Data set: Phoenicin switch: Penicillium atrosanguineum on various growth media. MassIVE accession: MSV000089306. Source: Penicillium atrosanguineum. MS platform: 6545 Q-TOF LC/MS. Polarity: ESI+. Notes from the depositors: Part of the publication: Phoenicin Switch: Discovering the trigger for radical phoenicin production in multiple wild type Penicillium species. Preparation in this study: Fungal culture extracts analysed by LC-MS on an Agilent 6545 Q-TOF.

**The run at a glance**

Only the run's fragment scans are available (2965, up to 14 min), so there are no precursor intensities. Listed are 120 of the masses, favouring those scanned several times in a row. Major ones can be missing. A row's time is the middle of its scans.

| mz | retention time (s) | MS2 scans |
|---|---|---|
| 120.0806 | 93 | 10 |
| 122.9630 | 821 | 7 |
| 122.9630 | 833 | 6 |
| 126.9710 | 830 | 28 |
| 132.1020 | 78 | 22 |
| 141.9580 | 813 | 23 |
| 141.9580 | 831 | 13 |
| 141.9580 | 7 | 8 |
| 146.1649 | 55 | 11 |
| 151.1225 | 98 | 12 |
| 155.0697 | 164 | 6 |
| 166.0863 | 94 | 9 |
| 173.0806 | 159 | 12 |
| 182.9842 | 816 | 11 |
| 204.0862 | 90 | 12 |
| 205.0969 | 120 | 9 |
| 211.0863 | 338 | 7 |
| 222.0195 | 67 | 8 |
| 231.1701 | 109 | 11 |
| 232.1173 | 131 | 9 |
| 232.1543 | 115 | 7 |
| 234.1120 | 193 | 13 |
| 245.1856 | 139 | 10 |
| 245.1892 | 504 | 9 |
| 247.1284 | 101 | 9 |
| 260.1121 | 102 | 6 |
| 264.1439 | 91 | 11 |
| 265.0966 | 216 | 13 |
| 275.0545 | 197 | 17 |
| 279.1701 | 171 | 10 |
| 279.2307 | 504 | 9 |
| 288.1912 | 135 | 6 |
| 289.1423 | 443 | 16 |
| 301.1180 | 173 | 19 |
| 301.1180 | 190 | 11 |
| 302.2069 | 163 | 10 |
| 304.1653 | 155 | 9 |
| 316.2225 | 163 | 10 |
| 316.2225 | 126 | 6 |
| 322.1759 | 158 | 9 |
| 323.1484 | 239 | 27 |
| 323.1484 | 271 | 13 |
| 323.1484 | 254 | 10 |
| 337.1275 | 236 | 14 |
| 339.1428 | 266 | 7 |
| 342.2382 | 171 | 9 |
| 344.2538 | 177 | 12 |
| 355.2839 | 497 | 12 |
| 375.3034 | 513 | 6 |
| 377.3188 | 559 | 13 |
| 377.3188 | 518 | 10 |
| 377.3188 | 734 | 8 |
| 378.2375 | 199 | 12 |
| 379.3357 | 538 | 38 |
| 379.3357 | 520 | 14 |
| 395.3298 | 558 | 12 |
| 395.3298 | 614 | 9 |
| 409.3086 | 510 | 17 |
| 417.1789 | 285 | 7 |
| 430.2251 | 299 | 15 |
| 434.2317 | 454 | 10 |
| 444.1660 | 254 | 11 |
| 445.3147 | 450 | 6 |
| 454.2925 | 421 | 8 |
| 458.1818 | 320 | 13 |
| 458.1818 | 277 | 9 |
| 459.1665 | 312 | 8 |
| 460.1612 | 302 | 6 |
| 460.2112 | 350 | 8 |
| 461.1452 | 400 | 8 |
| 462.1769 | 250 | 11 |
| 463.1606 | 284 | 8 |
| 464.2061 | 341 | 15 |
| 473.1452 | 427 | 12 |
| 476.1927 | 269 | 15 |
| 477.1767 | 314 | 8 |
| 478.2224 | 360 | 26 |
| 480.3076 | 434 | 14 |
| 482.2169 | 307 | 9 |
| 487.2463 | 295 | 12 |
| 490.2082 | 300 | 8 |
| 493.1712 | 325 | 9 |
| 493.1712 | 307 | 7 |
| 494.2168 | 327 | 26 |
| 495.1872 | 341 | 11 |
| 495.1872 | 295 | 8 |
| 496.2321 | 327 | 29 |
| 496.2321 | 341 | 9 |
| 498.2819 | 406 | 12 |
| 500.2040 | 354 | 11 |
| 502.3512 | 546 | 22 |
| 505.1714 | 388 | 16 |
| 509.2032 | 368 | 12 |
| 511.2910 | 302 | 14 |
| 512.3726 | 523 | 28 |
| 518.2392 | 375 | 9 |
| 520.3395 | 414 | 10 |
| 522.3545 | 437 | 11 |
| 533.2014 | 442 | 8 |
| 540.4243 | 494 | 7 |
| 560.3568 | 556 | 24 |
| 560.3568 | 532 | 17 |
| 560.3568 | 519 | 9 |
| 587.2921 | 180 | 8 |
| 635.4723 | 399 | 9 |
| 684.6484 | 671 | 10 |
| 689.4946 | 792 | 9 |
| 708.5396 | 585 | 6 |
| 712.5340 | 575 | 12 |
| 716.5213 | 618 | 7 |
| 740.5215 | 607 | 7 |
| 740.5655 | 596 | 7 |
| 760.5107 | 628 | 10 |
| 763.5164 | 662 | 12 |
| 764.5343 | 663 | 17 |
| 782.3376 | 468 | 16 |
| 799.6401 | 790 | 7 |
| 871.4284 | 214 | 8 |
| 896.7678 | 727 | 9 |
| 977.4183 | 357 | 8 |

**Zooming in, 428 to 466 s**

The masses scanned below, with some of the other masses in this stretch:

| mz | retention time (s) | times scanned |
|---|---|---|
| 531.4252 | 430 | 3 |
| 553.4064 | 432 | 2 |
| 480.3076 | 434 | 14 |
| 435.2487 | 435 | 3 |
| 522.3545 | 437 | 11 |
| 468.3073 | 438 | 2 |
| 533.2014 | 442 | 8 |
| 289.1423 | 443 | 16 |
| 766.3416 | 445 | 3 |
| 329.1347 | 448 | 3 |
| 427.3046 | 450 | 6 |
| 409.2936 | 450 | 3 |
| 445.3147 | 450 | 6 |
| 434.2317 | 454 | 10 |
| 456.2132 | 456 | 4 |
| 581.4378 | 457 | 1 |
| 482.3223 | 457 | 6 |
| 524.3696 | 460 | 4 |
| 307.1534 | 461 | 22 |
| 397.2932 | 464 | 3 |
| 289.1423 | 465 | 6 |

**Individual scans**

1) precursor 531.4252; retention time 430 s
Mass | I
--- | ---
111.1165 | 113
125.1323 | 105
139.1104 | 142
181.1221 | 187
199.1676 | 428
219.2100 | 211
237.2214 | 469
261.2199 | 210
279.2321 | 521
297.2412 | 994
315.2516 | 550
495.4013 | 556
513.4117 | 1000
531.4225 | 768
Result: C30H59O7+; most likely C30H58O7 as [M+H]+. No structure assigned. (p = 0.96). Class: Fatty Acyls.
Peaks:
111.1165: C8H15+
125.1323: C9H17+
181.1221: C11H17O2+
219.2100: C16H27+
237.2214: C16H29O+
261.2199: C18H29O+
279.2321: C18H31O2+
297.2412: C18H33O3+
315.2516: C18H35O4+
531.4225: C30H59O7+ precursor

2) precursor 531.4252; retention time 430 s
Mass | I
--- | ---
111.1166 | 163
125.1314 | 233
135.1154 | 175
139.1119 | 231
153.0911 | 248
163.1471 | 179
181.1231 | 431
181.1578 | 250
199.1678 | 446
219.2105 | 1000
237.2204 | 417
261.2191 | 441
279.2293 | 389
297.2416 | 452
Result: C30H59O7+; most likely C30H58O7 as [M+H]+. No structure assigned. (p = 0.83).
Peaks:
111.1166: C8H15+
125.1314: C9H17+
139.1119: C9H15O+
153.0911: C9H13O2+
163.1471: C12H19+
181.1578: C12H21O+
219.2105: C16H27+
237.2204: C16H29O+
297.2416: C18H33O3+

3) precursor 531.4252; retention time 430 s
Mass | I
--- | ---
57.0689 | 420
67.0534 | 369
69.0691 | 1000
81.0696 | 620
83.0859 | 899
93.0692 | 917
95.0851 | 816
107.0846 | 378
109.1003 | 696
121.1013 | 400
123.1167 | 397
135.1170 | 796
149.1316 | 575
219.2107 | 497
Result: Best ion formula, uncertain: C30H59O7+. This scan alone may not settle the call. (p = 0.88).
Peaks:
57.0689: C4H9+
67.0534: C5H7+
69.0691: C5H9+
81.0696: C6H9+
83.0859: C6H11+
93.0692: C7H9+
95.0851: C7H11+
107.0846: C8H11+
109.1003: C8H13+
121.1013: C9H13+
123.1167: C9H15+
135.1170: C10H15+
149.1316: C11H17+
219.2107: C16H27+

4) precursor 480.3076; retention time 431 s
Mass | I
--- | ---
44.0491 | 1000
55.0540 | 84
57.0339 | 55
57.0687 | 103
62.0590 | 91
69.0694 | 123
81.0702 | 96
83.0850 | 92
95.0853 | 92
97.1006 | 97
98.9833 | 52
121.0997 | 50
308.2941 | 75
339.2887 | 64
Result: Tentatively the lipid LPE 18:1 (C23H46NO7P, [M+H]+). (p = 0.61).
Peaks:
44.0491: C2H6N+
55.0540: C4H7+
57.0339: C3H5O+
62.0590: C2H8NO+
69.0694: C5H9+
81.0702: C6H9+
83.0850: C6H11+
95.0853: C7H11+
97.1006: C7H13+
98.9833: H4O4P+
308.2941: C20H38NO+
339.2887: C21H39O3+

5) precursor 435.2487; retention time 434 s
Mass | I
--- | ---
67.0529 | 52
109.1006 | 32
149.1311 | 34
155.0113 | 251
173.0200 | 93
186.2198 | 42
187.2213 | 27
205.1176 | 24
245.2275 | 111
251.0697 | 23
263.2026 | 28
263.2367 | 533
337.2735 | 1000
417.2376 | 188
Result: Tentatively the lipid LPA 18:2 (C21H39O7P, [M+H]+). (p = 0.52).
Peaks:
173.0200: C3H10O6P+
263.2367: C18H31O+
337.2735: C21H37O3+
417.2376: C21H38O6P+

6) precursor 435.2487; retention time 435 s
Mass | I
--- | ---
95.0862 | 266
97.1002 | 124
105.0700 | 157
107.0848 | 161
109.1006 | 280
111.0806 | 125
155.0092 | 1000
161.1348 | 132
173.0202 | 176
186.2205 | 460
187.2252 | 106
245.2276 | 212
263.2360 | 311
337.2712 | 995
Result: Likely the lipid LPA 18:2 (C21H39O7P, [M+H]+). (p = 0.74).
Peaks:
95.0862: C7H11+
97.1002: C7H13+
105.0700: C8H9+
107.0848: C8H11+
109.1006: C8H13+
111.0806: C7H11O+
155.0092: C3H8O5P+
173.0202: C3H10O6P+
263.2360: C18H31O+

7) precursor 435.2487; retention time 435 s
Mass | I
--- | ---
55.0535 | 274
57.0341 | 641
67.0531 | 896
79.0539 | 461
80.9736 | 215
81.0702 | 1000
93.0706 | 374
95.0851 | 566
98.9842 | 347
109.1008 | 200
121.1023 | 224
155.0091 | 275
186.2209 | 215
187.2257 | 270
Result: Tentatively the lipid LPA 18:2 (C21H39O7P, [M+H]+). This scan alone may not settle the call. (p = 0.69).
Peaks:
55.0535: C4H7+
57.0341: C3H5O+
79.0539: C6H7+
80.9736: H2O3P+
81.0702: C6H9+
93.0706: C7H9+
95.0851: C7H11+
98.9842: H4O4P+
109.1008: C8H13+

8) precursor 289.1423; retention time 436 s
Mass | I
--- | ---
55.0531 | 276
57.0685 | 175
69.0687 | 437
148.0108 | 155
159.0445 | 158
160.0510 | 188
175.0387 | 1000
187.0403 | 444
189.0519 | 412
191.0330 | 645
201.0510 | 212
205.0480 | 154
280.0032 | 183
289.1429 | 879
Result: Best ion formula, uncertain: C17H21O4+. This scan alone may not settle the call.

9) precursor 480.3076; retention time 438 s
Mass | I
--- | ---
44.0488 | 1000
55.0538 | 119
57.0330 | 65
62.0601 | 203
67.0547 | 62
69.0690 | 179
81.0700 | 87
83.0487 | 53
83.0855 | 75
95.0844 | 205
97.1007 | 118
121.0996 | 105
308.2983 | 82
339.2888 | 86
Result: Tentatively the lipid LPE 18:1 (C23H46NO7P, [M+H]+). (p = 0.59).
Peaks:
44.0488: C2H6N+
55.0538: C4H7+
57.0330: C3H5O+
62.0601: C2H8NO+
67.0547: C5H7+
69.0690: C5H9+
81.0700: C6H9+
83.0487: C5H7O+
83.0855: C6H11+
95.0844: C7H11+
97.1007: C7H13+
339.2888: C21H39O3+

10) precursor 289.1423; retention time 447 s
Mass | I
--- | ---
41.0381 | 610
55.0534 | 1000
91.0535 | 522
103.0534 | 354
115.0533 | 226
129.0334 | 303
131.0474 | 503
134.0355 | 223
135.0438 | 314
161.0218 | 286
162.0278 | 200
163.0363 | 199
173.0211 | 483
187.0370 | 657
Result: Composition C17H21O4+; not identified further. This scan alone may not settle the call.

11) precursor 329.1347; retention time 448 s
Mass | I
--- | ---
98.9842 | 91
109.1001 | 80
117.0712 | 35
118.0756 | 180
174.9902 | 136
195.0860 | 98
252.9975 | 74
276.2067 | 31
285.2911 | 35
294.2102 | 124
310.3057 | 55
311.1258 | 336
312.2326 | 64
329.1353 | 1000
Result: C17H22NaO5+; most likely C17H22O5 as [M+Na]+. No structure assigned. This ion alone may not settle the call. (p = 0.87).
Peaks:
109.1001: C8H13+
311.1258: C17H20NaO4+
329.1353: C17H22NaO5+ precursor

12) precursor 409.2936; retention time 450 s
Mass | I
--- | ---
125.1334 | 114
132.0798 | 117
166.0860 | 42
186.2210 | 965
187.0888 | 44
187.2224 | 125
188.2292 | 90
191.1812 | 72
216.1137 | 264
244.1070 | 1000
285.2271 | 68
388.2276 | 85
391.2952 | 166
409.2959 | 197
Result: Best ion formula, uncertain: C24H41O5+. This ion alone may not settle the call. Much of the strong signal is not assigned to this ion.

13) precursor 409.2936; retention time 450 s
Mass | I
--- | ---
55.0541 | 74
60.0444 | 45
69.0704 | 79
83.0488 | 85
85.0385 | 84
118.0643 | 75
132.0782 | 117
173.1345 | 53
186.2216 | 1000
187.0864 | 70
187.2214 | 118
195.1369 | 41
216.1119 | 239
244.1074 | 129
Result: Composition C24H41O5+; not identified further. This ion alone may not settle the call. Much of the strong signal is not assigned to this ion.

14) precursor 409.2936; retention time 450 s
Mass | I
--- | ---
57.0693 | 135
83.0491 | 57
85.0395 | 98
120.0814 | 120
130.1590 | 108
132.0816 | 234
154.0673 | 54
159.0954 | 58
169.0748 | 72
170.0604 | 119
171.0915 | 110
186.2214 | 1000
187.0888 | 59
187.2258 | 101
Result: By mass alone: 171.0915 C11H11N2+, 130.1590 C8H20N+, 85.0395 C3H5N2O+, 83.0491 C5H7O+, 57.0693 C4H9+.

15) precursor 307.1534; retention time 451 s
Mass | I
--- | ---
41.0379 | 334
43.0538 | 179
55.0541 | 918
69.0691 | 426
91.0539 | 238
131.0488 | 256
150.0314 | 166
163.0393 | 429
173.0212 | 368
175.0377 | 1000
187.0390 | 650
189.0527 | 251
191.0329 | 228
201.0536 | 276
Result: C17H23O5+; most likely C17H22O5 as [M+H]+. No structure assigned. (p = 0.93).
Candidates for C17H22O5 [M+H]+, with the chance of each:
15% CCCCCCCC1CC2=CC(=O)C(C(=O)O)=C(O)C2=CO1
85% none of these
Peaks:
41.0379: C3H5+
43.0538: C3H7+
55.0541: C4H7+
69.0691: C5H9+
91.0539: C7H7+
131.0488: C9H7O+
150.0314: C8H6O3+•
163.0393: C9H7O3+
191.0329: C10H7O4+

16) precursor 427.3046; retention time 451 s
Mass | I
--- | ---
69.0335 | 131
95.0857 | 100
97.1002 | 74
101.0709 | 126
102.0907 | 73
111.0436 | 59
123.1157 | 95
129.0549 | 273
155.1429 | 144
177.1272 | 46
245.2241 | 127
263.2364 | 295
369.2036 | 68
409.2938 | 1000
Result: C24H43O6+; most likely C24H42O6 as [M+H]+. No structure assigned. (p = 0.72). Class: Fatty Acyls.
Candidates for C24H42O6 [M+H]+, with the chance of each:
33% CCCCCC=CCC=CCCCCCCCC(=O)OCC(O)C1OCC(O)C1O
8% CCCCCCC(O)CC=CCCCCCCCC(=O)OC1COC2C(O)COC12
5% CCCCCC=CCC=CCCCCCCCC(=O)OC(CO)C1OCC(O)C1O
54% none of these
Peaks:
69.0335: C4H5O+
95.0857: C7H11+
97.1002: C7H13+
111.0436: C6H7O2+
123.1157: C9H15+
129.0549: C6H9O3+
155.1429: C10H19O+
177.1272: C12H17O+
263.2364: C18H31O+
409.2938: C24H41O5+

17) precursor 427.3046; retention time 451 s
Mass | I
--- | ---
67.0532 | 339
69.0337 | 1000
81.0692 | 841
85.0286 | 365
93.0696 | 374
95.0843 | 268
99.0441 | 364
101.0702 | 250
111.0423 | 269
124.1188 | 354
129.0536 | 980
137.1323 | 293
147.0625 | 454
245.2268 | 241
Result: Best ion formula, uncertain: C24H43O6+. (p = 0.80).
Candidates, with the chance of each:
5% CCCCCCC(O)CC=CCCCCCCCC(=O)OC1COC2C(O)COC12 as [M+H]+
4% CCCCCCC(O)CC=CCCCCCCCC(=O)OC(CO)C1OCC(O)C1O as [M+H-H2O]+
3% CCCCCC=CCC=CCCCCCCCC(=O)OC(CO)C1OCC(O)C1O as [M+H]+
88% none of these
Peaks:
67.0532: C5H7+
69.0337: C4H5O+
81.0692: C6H9+
85.0286: C4H5O2+
93.0696: C7H9+
99.0441: C5H7O2+
129.0536: C6H9O3+
137.1323: C10H17+
245.2268: C18H29+

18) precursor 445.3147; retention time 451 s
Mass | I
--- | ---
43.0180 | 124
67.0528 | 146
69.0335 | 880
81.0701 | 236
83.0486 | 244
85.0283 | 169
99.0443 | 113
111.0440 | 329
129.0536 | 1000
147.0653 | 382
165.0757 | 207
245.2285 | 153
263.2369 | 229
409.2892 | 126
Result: Tentatively the lipid FA 18:2 ester of mannitol (C24H44O7, [M+H]+). (p = 0.50).
Peaks:
43.0180: C2H3O+
69.0335: C4H5O+
81.0701: C6H9+
83.0486: C5H7O+
85.0283: C4H5O2+
99.0443: C5H7O2+
111.0440: C6H7O2+
129.0536: C6H9O3+
147.0653: C6H11O4+
165.0757: C6H13O5+
263.2369: C18H31O+

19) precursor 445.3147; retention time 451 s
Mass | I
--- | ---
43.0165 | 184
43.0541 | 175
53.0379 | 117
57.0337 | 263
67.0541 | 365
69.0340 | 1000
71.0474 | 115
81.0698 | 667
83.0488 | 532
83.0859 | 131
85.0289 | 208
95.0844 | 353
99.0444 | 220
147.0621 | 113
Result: Tentatively the lipid FA 18:2 ester of mannitol (C24H44O7, [M+H]+). (p = 0.51).
Peaks:
43.0541: C3H7+
53.0379: C4H5+
57.0337: C3H5O+
67.0541: C5H7+
69.0340: C4H5O+
81.0698: C6H9+
83.0488: C5H7O+
83.0859: C6H11+
85.0289: C4H5O2+
99.0444: C5H7O2+

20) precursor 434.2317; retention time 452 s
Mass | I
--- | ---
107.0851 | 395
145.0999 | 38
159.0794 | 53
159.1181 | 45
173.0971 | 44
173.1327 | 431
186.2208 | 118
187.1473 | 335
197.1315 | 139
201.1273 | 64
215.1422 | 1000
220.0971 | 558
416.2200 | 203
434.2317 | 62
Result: Tentatively fusaridione A, CC=C(C)C=C(C)C=CC=C(C)C=CC(=O)C1(C)C(=O)NC(Cc2ccc(O)cc2)C1=O (C27H31NO4, [M+H]+). (p = 0.64).
Candidates for C27H31NO4 [M+H]+, with the chance of each:
64% fusaridione A, CC=C(C)C=C(C)C=CC=C(C)C=CC(=O)C1(C)C(=O)NC(Cc2ccc(O)cc2)C1=O
36% none of these
Peaks:
107.0851: C8H11+
159.0794: C11H11O+
173.1327: C13H17+
187.1473: C14H19+
197.1315: C15H17+
201.1273: C14H17O+
215.1422: C15H19O+
220.0971: C12H14NO3+
416.2200: C27H30NO3+
434.2317: C27H32NO4+ precursor

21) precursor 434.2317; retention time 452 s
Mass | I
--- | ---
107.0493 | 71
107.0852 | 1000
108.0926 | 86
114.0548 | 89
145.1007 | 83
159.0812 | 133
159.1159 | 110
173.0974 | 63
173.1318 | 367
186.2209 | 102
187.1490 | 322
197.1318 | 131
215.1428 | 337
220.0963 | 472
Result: Tentatively fusaridione A, CC=C(C)C=C(C)C=CC=C(C)C=CC(=O)C1(C)C(=O)NC(Cc2ccc(O)cc2)C1=O (C27H31NO4, [M+H]+). (p = 0.63). Class: Prenol lipids.
Candidates for C27H31NO4 [M+H]+, with the chance of each:
63% fusaridione A, CC=C(C)C=C(C)C=CC=C(C)C=CC(=O)C1(C)C(=O)NC(Cc2ccc(O)cc2)C1=O
37% none of these
Peaks:
107.0493: C7H7O+
107.0852: C8H11+
114.0548: C5H8NO2+
145.1007: C11H13+
159.1159: C12H15+
173.1318: C13H17+
197.1318: C15H17+
215.1428: C15H19O+
220.0963: C12H14NO3+

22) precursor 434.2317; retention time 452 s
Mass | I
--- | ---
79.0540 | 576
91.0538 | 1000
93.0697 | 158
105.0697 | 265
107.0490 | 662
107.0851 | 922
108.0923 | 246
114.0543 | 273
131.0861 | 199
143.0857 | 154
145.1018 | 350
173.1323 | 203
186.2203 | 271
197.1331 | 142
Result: Best ion formula, uncertain: C27H32NO4+. (p = 0.53).
Peaks:
79.0540: C6H7+
91.0538: C7H7+
93.0697: C7H9+
105.0697: C8H9+
107.0490: C7H7O+
107.0851: C8H11+
114.0543: C5H8NO2+
131.0861: C10H11+
143.0857: C11H11+
145.1018: C11H13+
173.1323: C13H17+
197.1331: C15H17+

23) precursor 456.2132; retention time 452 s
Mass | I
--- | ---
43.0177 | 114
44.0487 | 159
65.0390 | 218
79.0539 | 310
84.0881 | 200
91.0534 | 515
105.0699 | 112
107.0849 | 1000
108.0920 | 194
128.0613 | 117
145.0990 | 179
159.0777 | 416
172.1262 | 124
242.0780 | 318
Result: Comes out with scan 20, and the two masses fit one molecule, C27H31NO4, as [M+H]+ there and [M+Na]+ here. Tentatively fusaridione A, CC=C(C)C=C(C)C=CC=C(C)C=CC(=O)C1(C)C(=O)NC(Cc2ccc(O)cc2)C1=O (C27H31NO4, [M+Na]+). (p = 0.59). Class: Prenol lipids. This ion alone may not settle the call.
Peaks:
43.0177: C2H3O+
44.0487: C2H6N+
65.0390: C5H5+
79.0539: C6H7+
91.0534: C7H7+
105.0699: C8H9+
107.0849: C8H11+
128.0613: C10H8+•
159.0777: C9H12NaO+
242.0780: C12H13NNaO3+

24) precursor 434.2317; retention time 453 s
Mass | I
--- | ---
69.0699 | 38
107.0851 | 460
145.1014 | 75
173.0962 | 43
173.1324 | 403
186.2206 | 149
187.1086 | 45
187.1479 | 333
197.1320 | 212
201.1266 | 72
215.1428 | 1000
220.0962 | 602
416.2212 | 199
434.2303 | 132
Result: Tentatively fusaridione A, CC=C(C)C=C(C)C=CC=C(C)C=CC(=O)C1(C)C(=O)NC(Cc2ccc(O)cc2)C1=O (C27H31NO4, [M+H]+). (p = 0.64). Class: Prenol lipids.
Candidates for C27H31NO4 [M+H]+, with the chance of each:
64% fusaridione A, CC=C(C)C=C(C)C=CC=C(C)C=CC(=O)C1(C)C(=O)NC(Cc2ccc(O)cc2)C1=O
36% none of these
Peaks:
107.0851: C8H11+
145.1014: C11H13+
173.0962: C12H13O+
173.1324: C13H17+
187.1479: C14H19+
197.1320: C15H17+
201.1266: C14H17O+
215.1428: C15H19O+
220.0962: C12H14NO3+
416.2212: C27H30NO3+
434.2303: C27H32NO4+ precursor

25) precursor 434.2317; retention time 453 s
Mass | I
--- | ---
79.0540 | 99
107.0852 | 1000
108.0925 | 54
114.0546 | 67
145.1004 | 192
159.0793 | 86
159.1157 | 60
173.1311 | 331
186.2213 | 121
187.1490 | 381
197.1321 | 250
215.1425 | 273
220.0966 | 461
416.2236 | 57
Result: Tentatively fusaridione A, CC=C(C)C=C(C)C=CC=C(C)C=CC(=O)C1(C)C(=O)NC(Cc2ccc(O)cc2)C1=O (C27H31NO4, [M+H]+). (p = 0.63).
Candidates for C27H31NO4 [M+H]+, with the chance of each:
63% fusaridione A, CC=C(C)C=C(C)C=CC=C(C)C=CC(=O)C1(C)C(=O)NC(Cc2ccc(O)cc2)C1=O
37% none of these
Peaks:
79.0540: C6H7+
107.0852: C8H11+
114.0546: C5H8NO2+
145.1004: C11H13+
159.0793: C11H11O+
159.1157: C12H15+
197.1321: C15H17+
215.1425: C15H19O+
220.0966: C12H14NO3+

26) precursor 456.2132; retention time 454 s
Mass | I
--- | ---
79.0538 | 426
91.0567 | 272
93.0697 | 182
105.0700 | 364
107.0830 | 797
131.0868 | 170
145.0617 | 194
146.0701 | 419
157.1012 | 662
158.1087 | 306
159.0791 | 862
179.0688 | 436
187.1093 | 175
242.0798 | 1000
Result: Appears at about the same time as scan 20, and together they fit one molecule, C27H31NO4, as [M+H]+ there and [M+Na]+ here. Tentatively fusaridione A, CC=C(C)C=C(C)C=CC=C(C)C=CC(=O)C1(C)C(=O)NC(Cc2ccc(O)cc2)C1=O (C27H31NO4, [M+Na]+). (p = 0.59). Class: Prenol lipids. This ion alone may not settle the call.
Peaks:
79.0538: C6H7+
93.0697: C7H9+
105.0700: C8H9+
145.0617: C8H10NaO+
157.1012: C12H13+
158.1087: C12H14+•
187.1093: C11H16NaO+
242.0798: C14H12NO3+

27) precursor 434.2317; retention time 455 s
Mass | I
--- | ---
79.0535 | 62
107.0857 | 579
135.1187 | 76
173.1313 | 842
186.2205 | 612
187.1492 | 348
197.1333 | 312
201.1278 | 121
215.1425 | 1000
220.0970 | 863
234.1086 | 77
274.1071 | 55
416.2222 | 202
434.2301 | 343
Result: Tentatively fusaridione A, CC=C(C)C=C(C)C=CC=C(C)C=CC(=O)C1(C)C(=O)NC(Cc2ccc(O)cc2)C1=O (C27H31NO4, [M+H]+). (p = 0.63).
Candidates for C27H31NO4 [M+H]+, with the chance of each:
63% fusaridione A, CC=C(C)C=C(C)C=CC=C(C)C=CC(=O)C1(C)C(=O)NC(Cc2ccc(O)cc2)C1=O
37% none of these
Peaks:
79.0535: C6H7+
107.0857: C8H11+
173.1313: C13H17+
201.1278: C14H17O+
215.1425: C15H19O+
220.0970: C12H14NO3+
274.1071: C15H16NO4+
416.2222: C27H30NO3+
434.2301: C27H32NO4+ precursor

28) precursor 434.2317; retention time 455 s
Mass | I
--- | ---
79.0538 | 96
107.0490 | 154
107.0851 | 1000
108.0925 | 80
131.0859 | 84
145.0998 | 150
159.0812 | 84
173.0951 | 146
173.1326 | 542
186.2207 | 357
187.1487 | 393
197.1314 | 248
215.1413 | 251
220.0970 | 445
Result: Tentatively fusaridione A, CC=C(C)C=C(C)C=CC=C(C)C=CC(=O)C1(C)C(=O)NC(Cc2ccc(O)cc2)C1=O (C27H31NO4, [M+H]+). (p = 0.62).
Candidates for C27H31NO4 [M+H]+, with the chance of each:
62% fusaridione A, CC=C(C)C=C(C)C=CC=C(C)C=CC(=O)C1(C)C(=O)NC(Cc2ccc(O)cc2)C1=O
38% none of these
Peaks:
79.0538: C6H7+
107.0490: C7H7O+
107.0851: C8H11+
131.0859: C10H11+
159.0812: C11H11O+
173.0951: C12H13O+
173.1326: C13H17+
187.1487: C14H19+
197.1314: C15H17+
220.0970: C12H14NO3+

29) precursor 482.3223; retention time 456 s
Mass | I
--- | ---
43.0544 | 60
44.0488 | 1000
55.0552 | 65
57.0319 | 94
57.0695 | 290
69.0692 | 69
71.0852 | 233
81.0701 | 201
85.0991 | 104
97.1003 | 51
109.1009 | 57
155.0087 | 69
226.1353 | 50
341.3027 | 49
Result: Likely the lipid LPE 18:0 (C23H48NO7P, [M+H]+). (p = 0.72).
Peaks:
43.0544: C3H7+
44.0488: C2H6N+
57.0695: C4H9+
69.0692: C5H9+
71.0852: C5H11+
81.0701: C6H9+
97.1003: C7H13+
109.1009: C8H13+

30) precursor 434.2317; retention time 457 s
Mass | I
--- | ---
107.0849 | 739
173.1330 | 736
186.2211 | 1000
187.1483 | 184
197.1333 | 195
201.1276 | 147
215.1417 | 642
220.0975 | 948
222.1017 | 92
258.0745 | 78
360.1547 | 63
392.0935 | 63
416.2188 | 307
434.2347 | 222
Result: Composition C27H32NO4+; not identified further. (p = 0.93).
Peaks:
107.0849: C8H11+
173.1330: C13H17+
187.1483: C14H19+
201.1276: C14H17O+
220.0975: C12H14NO3+
258.0745: C14H12NO4+
434.2347: C27H32NO4+ precursor

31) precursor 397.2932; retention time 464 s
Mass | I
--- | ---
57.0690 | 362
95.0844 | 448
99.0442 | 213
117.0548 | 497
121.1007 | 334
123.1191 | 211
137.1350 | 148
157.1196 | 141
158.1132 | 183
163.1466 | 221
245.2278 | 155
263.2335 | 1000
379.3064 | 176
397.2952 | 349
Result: Composition C23H41O5+; not identified further. This scan alone may not settle the call.

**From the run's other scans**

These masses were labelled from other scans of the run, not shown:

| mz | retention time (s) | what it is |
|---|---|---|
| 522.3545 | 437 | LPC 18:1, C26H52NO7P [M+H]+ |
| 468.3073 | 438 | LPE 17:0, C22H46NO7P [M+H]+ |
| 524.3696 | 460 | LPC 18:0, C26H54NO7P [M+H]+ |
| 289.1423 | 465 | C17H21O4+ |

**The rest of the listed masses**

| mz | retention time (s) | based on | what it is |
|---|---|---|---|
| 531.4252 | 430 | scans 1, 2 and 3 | probably C30H58O7 [M+H]+ |
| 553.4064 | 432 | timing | probably [M+Na]+ of the molecule that gives 531.4252 (C30H58O7) |
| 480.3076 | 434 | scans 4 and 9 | tentatively LPE 18:1, C23H46NO7P [M+H]+ |
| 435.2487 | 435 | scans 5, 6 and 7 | likely LPA 18:2, C21H39O7P [M+H]+ |
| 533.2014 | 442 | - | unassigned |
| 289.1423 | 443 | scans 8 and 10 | tentatively C17H21O4+ |
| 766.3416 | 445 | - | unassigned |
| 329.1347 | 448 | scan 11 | probably C17H22O5 [M+Na]+ |
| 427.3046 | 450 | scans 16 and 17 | probably C24H42O6 [M+H]+ |
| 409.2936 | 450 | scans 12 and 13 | tentatively C24H41O5+ (the spectrum may be mixed) |
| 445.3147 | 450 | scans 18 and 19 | tentatively FA 18:2 ester of mannitol, C24H44O7 [M+H]+ |
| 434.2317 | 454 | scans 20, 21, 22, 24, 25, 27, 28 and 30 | tentatively fusaridione A, C27H31NO4 [M+H]+ |
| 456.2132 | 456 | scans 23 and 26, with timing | probably [M+Na]+ of the molecule that gives 434.2317 (tentatively fusaridione A) |
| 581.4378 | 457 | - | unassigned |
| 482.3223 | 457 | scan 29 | likely LPE 18:0, C23H48NO7P [M+H]+ |
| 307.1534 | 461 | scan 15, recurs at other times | probably C17H22O5 [M+H]+ (perhaps background, or a peak's tail) |
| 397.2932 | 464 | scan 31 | probably C23H41O5+ |

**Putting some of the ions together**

- At 430 s, 2 masses probably come from one molecule, C30H58O7: 531.4252 [M+H]+ and 553.4064 [M+Na]+.
- At 454 s, 2 masses probably come from one molecule, tentatively fusaridione A (C27H31NO4): 434.2317 [M+H]+ and 456.2132 [M+Na]+.